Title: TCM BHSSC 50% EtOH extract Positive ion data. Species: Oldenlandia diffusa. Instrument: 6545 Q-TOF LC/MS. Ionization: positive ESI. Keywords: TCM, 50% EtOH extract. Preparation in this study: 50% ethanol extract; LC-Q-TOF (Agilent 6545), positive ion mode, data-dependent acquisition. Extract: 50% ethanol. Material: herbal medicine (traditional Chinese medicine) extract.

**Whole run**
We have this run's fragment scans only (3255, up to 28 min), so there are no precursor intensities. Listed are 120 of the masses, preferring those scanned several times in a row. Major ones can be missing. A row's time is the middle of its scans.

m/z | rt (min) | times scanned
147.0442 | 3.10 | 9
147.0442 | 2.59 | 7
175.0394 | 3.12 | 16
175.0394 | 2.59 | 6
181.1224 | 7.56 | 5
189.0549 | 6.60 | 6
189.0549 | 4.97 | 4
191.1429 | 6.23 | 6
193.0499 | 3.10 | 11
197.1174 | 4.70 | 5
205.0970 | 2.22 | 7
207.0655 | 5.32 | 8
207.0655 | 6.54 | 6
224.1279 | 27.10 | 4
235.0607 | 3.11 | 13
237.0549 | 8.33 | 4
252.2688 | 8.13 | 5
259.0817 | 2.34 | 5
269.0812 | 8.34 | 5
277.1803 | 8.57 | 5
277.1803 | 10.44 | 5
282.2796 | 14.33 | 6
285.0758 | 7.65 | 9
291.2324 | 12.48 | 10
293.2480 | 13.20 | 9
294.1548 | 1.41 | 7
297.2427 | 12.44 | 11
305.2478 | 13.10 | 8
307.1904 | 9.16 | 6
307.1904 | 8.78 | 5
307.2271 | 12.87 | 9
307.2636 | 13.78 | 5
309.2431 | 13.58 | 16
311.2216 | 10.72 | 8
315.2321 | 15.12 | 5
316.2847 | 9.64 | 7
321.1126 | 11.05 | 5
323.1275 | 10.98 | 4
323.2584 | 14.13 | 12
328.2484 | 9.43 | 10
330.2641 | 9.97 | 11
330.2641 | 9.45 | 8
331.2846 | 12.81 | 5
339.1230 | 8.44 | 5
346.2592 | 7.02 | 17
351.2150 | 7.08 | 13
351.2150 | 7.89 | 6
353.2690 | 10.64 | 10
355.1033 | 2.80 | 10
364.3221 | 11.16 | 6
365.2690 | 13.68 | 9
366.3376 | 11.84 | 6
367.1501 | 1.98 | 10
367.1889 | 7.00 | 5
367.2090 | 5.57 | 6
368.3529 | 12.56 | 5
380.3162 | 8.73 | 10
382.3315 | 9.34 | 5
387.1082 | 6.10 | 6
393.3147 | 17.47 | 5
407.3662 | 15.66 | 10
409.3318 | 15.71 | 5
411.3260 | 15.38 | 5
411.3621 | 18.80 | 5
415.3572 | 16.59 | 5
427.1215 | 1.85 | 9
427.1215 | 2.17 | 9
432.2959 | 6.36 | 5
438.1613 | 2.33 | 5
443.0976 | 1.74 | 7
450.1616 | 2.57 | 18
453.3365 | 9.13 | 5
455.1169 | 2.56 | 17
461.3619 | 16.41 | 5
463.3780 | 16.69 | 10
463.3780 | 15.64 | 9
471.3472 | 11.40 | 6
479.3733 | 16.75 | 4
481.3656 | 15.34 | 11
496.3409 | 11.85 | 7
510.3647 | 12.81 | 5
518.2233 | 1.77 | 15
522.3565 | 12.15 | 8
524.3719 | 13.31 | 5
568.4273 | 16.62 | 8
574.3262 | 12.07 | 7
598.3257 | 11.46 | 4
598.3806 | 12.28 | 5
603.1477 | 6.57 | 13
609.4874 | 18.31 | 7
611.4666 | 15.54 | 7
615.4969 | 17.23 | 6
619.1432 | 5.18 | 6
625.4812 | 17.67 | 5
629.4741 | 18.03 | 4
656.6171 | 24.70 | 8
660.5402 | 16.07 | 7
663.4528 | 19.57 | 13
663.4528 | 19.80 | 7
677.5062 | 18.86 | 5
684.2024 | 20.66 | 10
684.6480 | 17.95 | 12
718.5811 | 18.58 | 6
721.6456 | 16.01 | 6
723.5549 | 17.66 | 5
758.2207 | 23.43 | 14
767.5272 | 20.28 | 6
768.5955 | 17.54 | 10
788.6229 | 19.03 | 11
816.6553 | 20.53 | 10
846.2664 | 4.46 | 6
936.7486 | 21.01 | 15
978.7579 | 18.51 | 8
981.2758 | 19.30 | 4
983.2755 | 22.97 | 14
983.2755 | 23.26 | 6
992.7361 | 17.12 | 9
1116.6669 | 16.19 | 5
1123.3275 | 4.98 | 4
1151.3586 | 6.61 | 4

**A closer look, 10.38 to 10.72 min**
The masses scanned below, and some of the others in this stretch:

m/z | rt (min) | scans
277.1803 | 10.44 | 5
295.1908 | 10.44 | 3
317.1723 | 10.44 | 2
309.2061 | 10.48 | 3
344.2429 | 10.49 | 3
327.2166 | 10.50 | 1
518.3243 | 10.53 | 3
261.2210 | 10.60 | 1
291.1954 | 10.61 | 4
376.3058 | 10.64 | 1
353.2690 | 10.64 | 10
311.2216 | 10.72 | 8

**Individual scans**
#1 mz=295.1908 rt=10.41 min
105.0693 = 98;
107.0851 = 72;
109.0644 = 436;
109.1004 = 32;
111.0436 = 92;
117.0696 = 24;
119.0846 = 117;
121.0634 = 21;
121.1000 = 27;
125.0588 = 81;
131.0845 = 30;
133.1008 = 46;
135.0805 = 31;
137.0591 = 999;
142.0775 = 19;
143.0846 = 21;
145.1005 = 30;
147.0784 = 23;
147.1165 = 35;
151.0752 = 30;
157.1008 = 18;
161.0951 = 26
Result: Likely formula C17H26O4 ([M+H]+, ion C17H27O4+). Confidence 0.83.
Peak formulas, by exact mass: 105.0693 C8H9+; 107.0851 C8H11+; 109.0644 C7H9O+; 111.0436 C6H7O2+; 119.0846 C9H11+; 125.0588 C7H9O2+; 137.0591 C8H9O2+

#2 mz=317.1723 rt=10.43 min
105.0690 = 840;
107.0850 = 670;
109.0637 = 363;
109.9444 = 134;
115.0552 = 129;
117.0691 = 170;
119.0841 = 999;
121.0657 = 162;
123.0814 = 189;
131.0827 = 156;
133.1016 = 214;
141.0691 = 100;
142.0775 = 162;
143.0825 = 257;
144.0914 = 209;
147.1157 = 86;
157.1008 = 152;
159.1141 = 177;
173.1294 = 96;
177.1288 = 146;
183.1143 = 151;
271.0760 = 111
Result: Elutes with scan 1, and together they fit one molecule, C17H26O4, as [M+H]+ there and [M+Na]+ here. That would make the ion C17H26NaO4+.
Peak formulas, by exact mass: 105.0690 C8H9+; 107.0850 C8H11+; 109.0637 C7H9O+; 117.0691 C9H9+; 119.0841 C9H11+; 141.0691 C11H9+; 142.0775 C11H10+•; 147.1157 C11H15+; 157.1008 C12H13+

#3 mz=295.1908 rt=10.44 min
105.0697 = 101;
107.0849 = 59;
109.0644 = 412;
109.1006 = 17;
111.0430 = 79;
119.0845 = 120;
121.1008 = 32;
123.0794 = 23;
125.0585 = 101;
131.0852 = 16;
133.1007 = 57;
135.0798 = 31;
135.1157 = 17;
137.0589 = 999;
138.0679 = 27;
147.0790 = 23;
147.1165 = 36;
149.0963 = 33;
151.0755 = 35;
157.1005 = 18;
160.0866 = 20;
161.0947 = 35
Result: Composition C17H27O4+; not identified further. Another ion of the same compound would help confirm this. Confidence 0.95.
Peak formulas, by exact mass: 105.0697 C8H9+; 107.0849 C8H11+; 109.0644 C7H9O+; 111.0430 C6H7O2+; 119.0845 C9H11+; 125.0585 C7H9O2+; 137.0589 C8H9O2+

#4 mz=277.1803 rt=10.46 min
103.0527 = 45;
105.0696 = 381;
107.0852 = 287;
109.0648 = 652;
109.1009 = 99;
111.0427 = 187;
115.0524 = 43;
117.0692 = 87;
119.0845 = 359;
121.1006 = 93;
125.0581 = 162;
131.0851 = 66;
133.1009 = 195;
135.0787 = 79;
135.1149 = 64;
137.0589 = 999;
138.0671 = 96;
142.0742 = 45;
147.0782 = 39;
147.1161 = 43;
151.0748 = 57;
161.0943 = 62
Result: Comes out with scan 1, and the two masses fit one molecule, C17H26O4, as [M+H]+ there and [M+H-H2O]+ here. The ion is then C17H25O3+.
Peak formulas, by exact mass: 105.0696 C8H9+; 107.0852 C8H11+; 109.0648 C7H9O+; 109.1009 C8H13+; 111.0427 C6H7O2+; 117.0692 C9H9+; 119.0845 C9H11+; 131.0851 C10H11+; 137.0589 C8H9O2+; 147.1161 C11H15+; 151.0748 C9H11O2+

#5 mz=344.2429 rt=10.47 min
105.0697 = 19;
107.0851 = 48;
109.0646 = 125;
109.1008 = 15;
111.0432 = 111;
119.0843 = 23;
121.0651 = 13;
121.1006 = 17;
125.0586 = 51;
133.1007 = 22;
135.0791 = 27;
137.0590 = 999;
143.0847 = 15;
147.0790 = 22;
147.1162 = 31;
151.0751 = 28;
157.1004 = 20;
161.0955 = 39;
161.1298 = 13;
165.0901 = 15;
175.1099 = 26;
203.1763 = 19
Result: Tentative composition C18H34NO5+. Confidence 0.64.
Peak formulas, by exact mass: 107.0851 C8H11+; 109.0646 C7H9O+; 111.0432 C6H7O2+; 125.0586 C7H9O2+; 137.0590 C8H9O2+

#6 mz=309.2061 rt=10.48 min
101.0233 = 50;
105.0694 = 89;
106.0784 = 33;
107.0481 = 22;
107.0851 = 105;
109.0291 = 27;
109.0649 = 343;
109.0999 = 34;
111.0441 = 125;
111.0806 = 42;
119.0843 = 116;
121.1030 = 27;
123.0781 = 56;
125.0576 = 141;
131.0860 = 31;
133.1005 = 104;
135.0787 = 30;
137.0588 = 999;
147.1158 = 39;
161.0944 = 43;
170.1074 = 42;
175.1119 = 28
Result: Likely formula C18H28O4 ([M+H]+, ion C18H29O4+). Confidence 0.86.
Peak formulas, by exact mass: 101.0233 C4H5O3+; 105.0694 C8H9+; 107.0851 C8H11+; 109.0649 C7H9O+; 111.0441 C6H7O2+; 111.0806 C7H11O+; 119.0843 C9H11+; 137.0588 C8H9O2+

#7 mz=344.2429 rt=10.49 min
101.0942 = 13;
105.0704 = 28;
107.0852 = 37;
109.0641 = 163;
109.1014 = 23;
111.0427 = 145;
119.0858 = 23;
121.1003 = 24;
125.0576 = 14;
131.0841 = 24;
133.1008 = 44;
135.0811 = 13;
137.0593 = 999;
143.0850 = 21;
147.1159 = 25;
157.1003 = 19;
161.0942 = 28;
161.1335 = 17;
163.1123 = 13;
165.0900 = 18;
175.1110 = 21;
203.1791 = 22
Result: Tentative composition C18H34NO5+. Confidence 0.64.
Peak formulas, by exact mass: 109.0641 C7H9O+; 111.0427 C6H7O2+; 137.0593 C8H9O2+

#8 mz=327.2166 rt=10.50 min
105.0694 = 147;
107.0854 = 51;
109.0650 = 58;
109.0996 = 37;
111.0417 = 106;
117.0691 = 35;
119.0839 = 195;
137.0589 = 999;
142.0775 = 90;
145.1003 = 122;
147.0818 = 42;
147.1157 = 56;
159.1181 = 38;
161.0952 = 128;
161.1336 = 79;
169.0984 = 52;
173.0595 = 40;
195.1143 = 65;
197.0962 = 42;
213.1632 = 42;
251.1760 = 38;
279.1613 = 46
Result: Tentative composition C18H31O5+. Confidence 0.82.
Chance of each structure for C18H30O5 [M+H]+: 20% CC1C(O)C=C2CCCCC2C1CCC(O)CC(O)CC(=O)O; 4% Graphostromol B, CC(=O)OCC(C)(C)C(=O)CC(O)C=CC=CC(C)(C)C(C)O; 3% CCC=C(C)C=CCCCC1(OC)CC(C)C(CC(=O)O)OO1; 3% 11-(4-hydroxy-3-methoxyphenyl)undecane-1,7,9-triol, COc1cc(CCC(O)CC(O)CCCCCCO)ccc1O; 70% not listed
Peak formulas, by exact mass: 105.0694 C8H9+; 107.0854 C8H11+; 109.0650 C7H9O+; 137.0589 C8H9O2+; 145.1003 C11H13+; 147.1157 C11H15+; 161.0952 C11H13O+; 173.0595 C11H9O2+; 213.1632 C16H21+

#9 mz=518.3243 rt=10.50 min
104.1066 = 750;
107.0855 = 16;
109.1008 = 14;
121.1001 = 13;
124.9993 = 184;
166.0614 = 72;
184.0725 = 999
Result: Lipid: LPC 18:3 (C26H48NO7P, [M+H]+). Double-bond position and branching are not determined.
Peak formulas, by exact mass: 104.1066 C5H14NO+; 124.9993 C2H6O4P+; 166.0614 C5H13NO3P+; 184.0725 C5H15NO4P+

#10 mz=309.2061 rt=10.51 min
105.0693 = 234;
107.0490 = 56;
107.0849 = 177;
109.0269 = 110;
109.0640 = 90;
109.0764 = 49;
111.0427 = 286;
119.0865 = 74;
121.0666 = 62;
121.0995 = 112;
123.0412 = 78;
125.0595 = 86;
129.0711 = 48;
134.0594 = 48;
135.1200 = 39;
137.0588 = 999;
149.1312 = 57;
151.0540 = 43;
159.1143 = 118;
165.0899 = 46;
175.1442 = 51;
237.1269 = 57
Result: Composition C18H29O4+; not identified further. Another ion of the same compound would help confirm this. Confidence 0.91.
Peak formulas, by exact mass: 105.0693 C8H9+; 107.0490 C7H7O+; 107.0849 C8H11+; 109.0640 C7H9O+; 125.0595 C7H9O2+; 137.0588 C8H9O2+; 149.1312 C11H17+; 151.0540 C12H7+; 165.0899 C10H13O2+

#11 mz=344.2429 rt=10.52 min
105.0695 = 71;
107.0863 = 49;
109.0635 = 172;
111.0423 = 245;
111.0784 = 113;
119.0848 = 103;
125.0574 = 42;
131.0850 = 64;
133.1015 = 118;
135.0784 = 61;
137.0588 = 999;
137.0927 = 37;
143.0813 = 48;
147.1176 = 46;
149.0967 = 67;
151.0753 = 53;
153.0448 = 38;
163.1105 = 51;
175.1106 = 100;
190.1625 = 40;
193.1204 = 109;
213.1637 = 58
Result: Tentative composition C18H34NO5+. Confidence 0.64.
Peak formulas, by exact mass: 105.0695 C8H9+; 109.0635 C7H9O+; 119.0848 C9H11+; 131.0850 C10H11+; 137.0588 C8H9O2+; 151.0753 C9H11O2+; 163.1105 C11H15O+; 175.1106 C12H15O+; 213.1637 C16H21+

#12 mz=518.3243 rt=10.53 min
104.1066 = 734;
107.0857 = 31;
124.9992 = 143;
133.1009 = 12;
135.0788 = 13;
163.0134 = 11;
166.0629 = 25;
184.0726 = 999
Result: [M+H]+ of LPC 18:3, C26H48NO7P (rule-based lipid annotation).
Peak formulas, by exact mass: 104.1066 C5H14NO+; 124.9992 C2H6O4P+; 184.0726 C5H15NO4P+

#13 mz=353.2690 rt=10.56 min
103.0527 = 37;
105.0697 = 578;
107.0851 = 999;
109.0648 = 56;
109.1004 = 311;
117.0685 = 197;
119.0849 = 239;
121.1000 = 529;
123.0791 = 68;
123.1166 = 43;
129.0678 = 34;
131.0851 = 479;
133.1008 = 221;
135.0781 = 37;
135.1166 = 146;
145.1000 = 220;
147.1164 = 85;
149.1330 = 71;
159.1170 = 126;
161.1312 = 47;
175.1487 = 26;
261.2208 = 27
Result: Probably MG 18:3, C21H36O4, as [M+H]+. Confidence 0.71.
Peak formulas, by exact mass: 105.0697 C8H9+; 107.0851 C8H11+; 109.0648 C7H9O+; 109.1004 C8H13+; 117.0685 C9H9+; 119.0849 C9H11+; 123.0791 C8H11O+; 123.1166 C9H15+; 131.0851 C10H11+; 135.1166 C10H15+; 145.1000 C11H13+; 147.1164 C11H15+; 159.1170 C12H15+; 161.1312 C12H17+

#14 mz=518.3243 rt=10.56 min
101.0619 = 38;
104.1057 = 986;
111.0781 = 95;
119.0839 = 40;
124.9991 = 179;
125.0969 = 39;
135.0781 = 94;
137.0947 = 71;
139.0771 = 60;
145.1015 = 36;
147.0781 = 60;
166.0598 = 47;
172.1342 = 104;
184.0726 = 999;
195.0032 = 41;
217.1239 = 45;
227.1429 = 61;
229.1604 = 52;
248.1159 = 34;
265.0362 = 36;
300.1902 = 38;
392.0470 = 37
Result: Fragments are those of a lysophosphatidylcholine. Mass fits LPC 18:3, C26H48NO7P, as [M+H]+.
Peak formulas, by exact mass: 104.1057 C5H14NO+; 124.9991 C2H6O4P+; 137.0947 C9H13O+; 184.0726 C5H15NO4P+; 227.1429 C16H19O+

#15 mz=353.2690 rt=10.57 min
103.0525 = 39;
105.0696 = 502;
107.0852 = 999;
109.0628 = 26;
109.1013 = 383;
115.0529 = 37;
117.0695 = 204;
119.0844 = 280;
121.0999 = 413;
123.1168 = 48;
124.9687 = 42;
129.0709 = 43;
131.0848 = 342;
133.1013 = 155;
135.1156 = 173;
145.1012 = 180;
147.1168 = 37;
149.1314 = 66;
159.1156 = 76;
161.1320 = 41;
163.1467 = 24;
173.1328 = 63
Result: Probably MG 18:3, C21H36O4, as [M+H]+. Confidence 0.72.
Peak formulas, by exact mass: 105.0696 C8H9+; 107.0852 C8H11+; 109.1013 C8H13+; 117.0695 C9H9+; 119.0844 C9H11+; 123.1168 C9H15+; 131.0848 C10H11+; 135.1156 C10H15+; 145.1012 C11H13+; 149.1314 C11H17+; 159.1156 C12H15+; 161.1320 C12H17+; 173.1328 C13H17+

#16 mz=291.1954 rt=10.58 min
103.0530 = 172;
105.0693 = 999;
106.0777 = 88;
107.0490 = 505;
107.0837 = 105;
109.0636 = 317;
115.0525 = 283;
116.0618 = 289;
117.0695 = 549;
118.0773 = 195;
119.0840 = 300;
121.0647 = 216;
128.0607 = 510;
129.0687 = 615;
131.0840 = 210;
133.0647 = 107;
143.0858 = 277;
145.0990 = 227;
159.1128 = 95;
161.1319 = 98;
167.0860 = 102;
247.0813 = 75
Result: Composition C18H27O3+; not identified further. Confidence 1.00.
Peak formulas, by exact mass: 103.0530 C8H7+; 105.0693 C8H9+; 107.0490 C7H7O+; 109.0636 C7H9O+; 116.0618 C9H8+•; 117.0695 C9H9+; 118.0773 C9H10+•; 121.0647 C8H9O+; 128.0607 C10H8+•; 129.0687 C10H9+; 133.0647 C9H9O+; 143.0858 C11H11+; 161.1319 C12H17+

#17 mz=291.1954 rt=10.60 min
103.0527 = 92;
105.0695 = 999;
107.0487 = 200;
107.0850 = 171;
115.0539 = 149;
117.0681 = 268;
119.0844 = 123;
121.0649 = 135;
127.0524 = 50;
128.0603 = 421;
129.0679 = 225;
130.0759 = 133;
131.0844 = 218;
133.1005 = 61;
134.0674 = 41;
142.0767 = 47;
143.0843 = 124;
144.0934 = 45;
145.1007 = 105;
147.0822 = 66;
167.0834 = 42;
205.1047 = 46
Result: Composition C18H27O3+; not identified further. Confidence 1.00.
Peak formulas, by exact mass: 105.0695 C8H9+; 107.0487 C7H7O+; 107.0850 C8H11+; 115.0539 C9H7+; 119.0844 C9H11+; 121.0649 C8H9O+; 131.0844 C10H11+; 143.0843 C11H11+; 145.1007 C11H13+

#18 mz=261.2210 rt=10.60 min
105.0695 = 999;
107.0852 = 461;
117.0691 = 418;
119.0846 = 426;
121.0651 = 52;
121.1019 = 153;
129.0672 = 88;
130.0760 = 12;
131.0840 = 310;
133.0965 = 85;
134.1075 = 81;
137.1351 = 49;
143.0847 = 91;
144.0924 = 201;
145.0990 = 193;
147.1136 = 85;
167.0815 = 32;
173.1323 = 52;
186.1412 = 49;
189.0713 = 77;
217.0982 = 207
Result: Composition C18H29O+; not identified further. Confidence 0.99.
Peak formulas, by exact mass: 105.0695 C8H9+; 107.0852 C8H11+; 117.0691 C9H9+; 119.0846 C9H11+; 121.0651 C8H9O+; 143.0847 C11H11+; 144.0924 C11H12+•; 173.1323 C13H17+ (loss of C5H12O)

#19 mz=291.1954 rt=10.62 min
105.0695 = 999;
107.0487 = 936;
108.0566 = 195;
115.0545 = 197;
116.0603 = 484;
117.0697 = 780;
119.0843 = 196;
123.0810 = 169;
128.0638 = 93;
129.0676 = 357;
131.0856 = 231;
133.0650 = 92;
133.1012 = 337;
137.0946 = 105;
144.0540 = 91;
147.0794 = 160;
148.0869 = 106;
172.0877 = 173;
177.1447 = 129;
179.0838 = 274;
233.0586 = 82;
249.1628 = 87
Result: Composition C18H27O3+; not identified further. Confidence 1.00.
Peak formulas, by exact mass: 105.0695 C8H9+; 107.0487 C7H7O+; 108.0566 C7H8O+•; 115.0545 C9H7+; 117.0697 C9H9+; 119.0843 C9H11+; 131.0856 C10H11+; 133.0650 C9H9O+; 147.0794 C10H11O+; 148.0869 C10H12O+•; 172.0877 C12H12O+•

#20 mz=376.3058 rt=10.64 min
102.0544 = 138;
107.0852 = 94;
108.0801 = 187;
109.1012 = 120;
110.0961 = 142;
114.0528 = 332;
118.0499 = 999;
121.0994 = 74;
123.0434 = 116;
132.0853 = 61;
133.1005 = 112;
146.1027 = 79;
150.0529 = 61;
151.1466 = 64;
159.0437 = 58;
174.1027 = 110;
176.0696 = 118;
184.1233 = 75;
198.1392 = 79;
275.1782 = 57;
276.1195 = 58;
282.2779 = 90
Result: Small ions: 118.0499 C4H8NO3+, 110.0961 C7H12N+, 109.1012 C8H13+, 108.0801 C7H10N+, 107.0852 C8H11+, 102.0544 C4H8NO2+.

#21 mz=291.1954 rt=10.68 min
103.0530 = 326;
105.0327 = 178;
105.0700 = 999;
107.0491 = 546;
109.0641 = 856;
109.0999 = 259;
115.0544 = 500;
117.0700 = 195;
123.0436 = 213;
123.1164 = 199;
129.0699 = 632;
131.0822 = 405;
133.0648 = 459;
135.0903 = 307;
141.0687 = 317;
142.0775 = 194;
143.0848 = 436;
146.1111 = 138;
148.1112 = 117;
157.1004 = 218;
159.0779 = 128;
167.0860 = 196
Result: Composition C18H27O3+; not identified further. Confidence 1.00.
Peak formulas, by exact mass: 103.0530 C8H7+; 105.0327 C7H5O+; 105.0700 C8H9+; 107.0491 C7H7O+; 109.0641 C7H9O+; 109.0999 C8H13+; 115.0544 C9H7+; 117.0700 C9H9+; 123.0436 C7H7O2+; 123.1164 C9H15+; 129.0699 C10H9+; 133.0648 C9H9O+; 141.0687 C11H9+; 142.0775 C11H10+•; 143.0848 C11H11+; 157.1004 C12H13+

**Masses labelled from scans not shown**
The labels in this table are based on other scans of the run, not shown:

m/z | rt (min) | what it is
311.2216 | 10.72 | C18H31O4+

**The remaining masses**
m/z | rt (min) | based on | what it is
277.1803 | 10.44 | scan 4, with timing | probably [M+H-H2O]+ of the molecule that gives 295.1908 (C17H26O4)
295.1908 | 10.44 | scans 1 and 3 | probably C17H26O4 [M+H]+
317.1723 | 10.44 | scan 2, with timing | probably [M+Na]+ of the molecule that gives 295.1908 (C17H26O4)
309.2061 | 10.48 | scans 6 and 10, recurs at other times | probably C18H28O4 [M+H]+ (perhaps background, or a peak's tail)
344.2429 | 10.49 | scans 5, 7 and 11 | tentatively C18H34NO5+
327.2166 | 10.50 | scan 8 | tentatively C18H31O5+
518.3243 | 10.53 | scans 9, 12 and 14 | LPC 18:3, C26H48NO7P [M+H]+
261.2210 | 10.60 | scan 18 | C18H29O+
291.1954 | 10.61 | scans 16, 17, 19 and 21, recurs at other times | C18H27O3+ (perhaps background, or a peak's tail)
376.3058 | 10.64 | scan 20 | not assigned
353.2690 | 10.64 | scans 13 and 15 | likely MG 18:3, C21H36O4 [M+H]+

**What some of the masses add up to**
- At 10.44 min, 3 masses probably come from one molecule, C17H26O4: 295.1908 [M+H]+, 317.1723 [M+Na]+ and 277.1803 [M+H-H2O]+.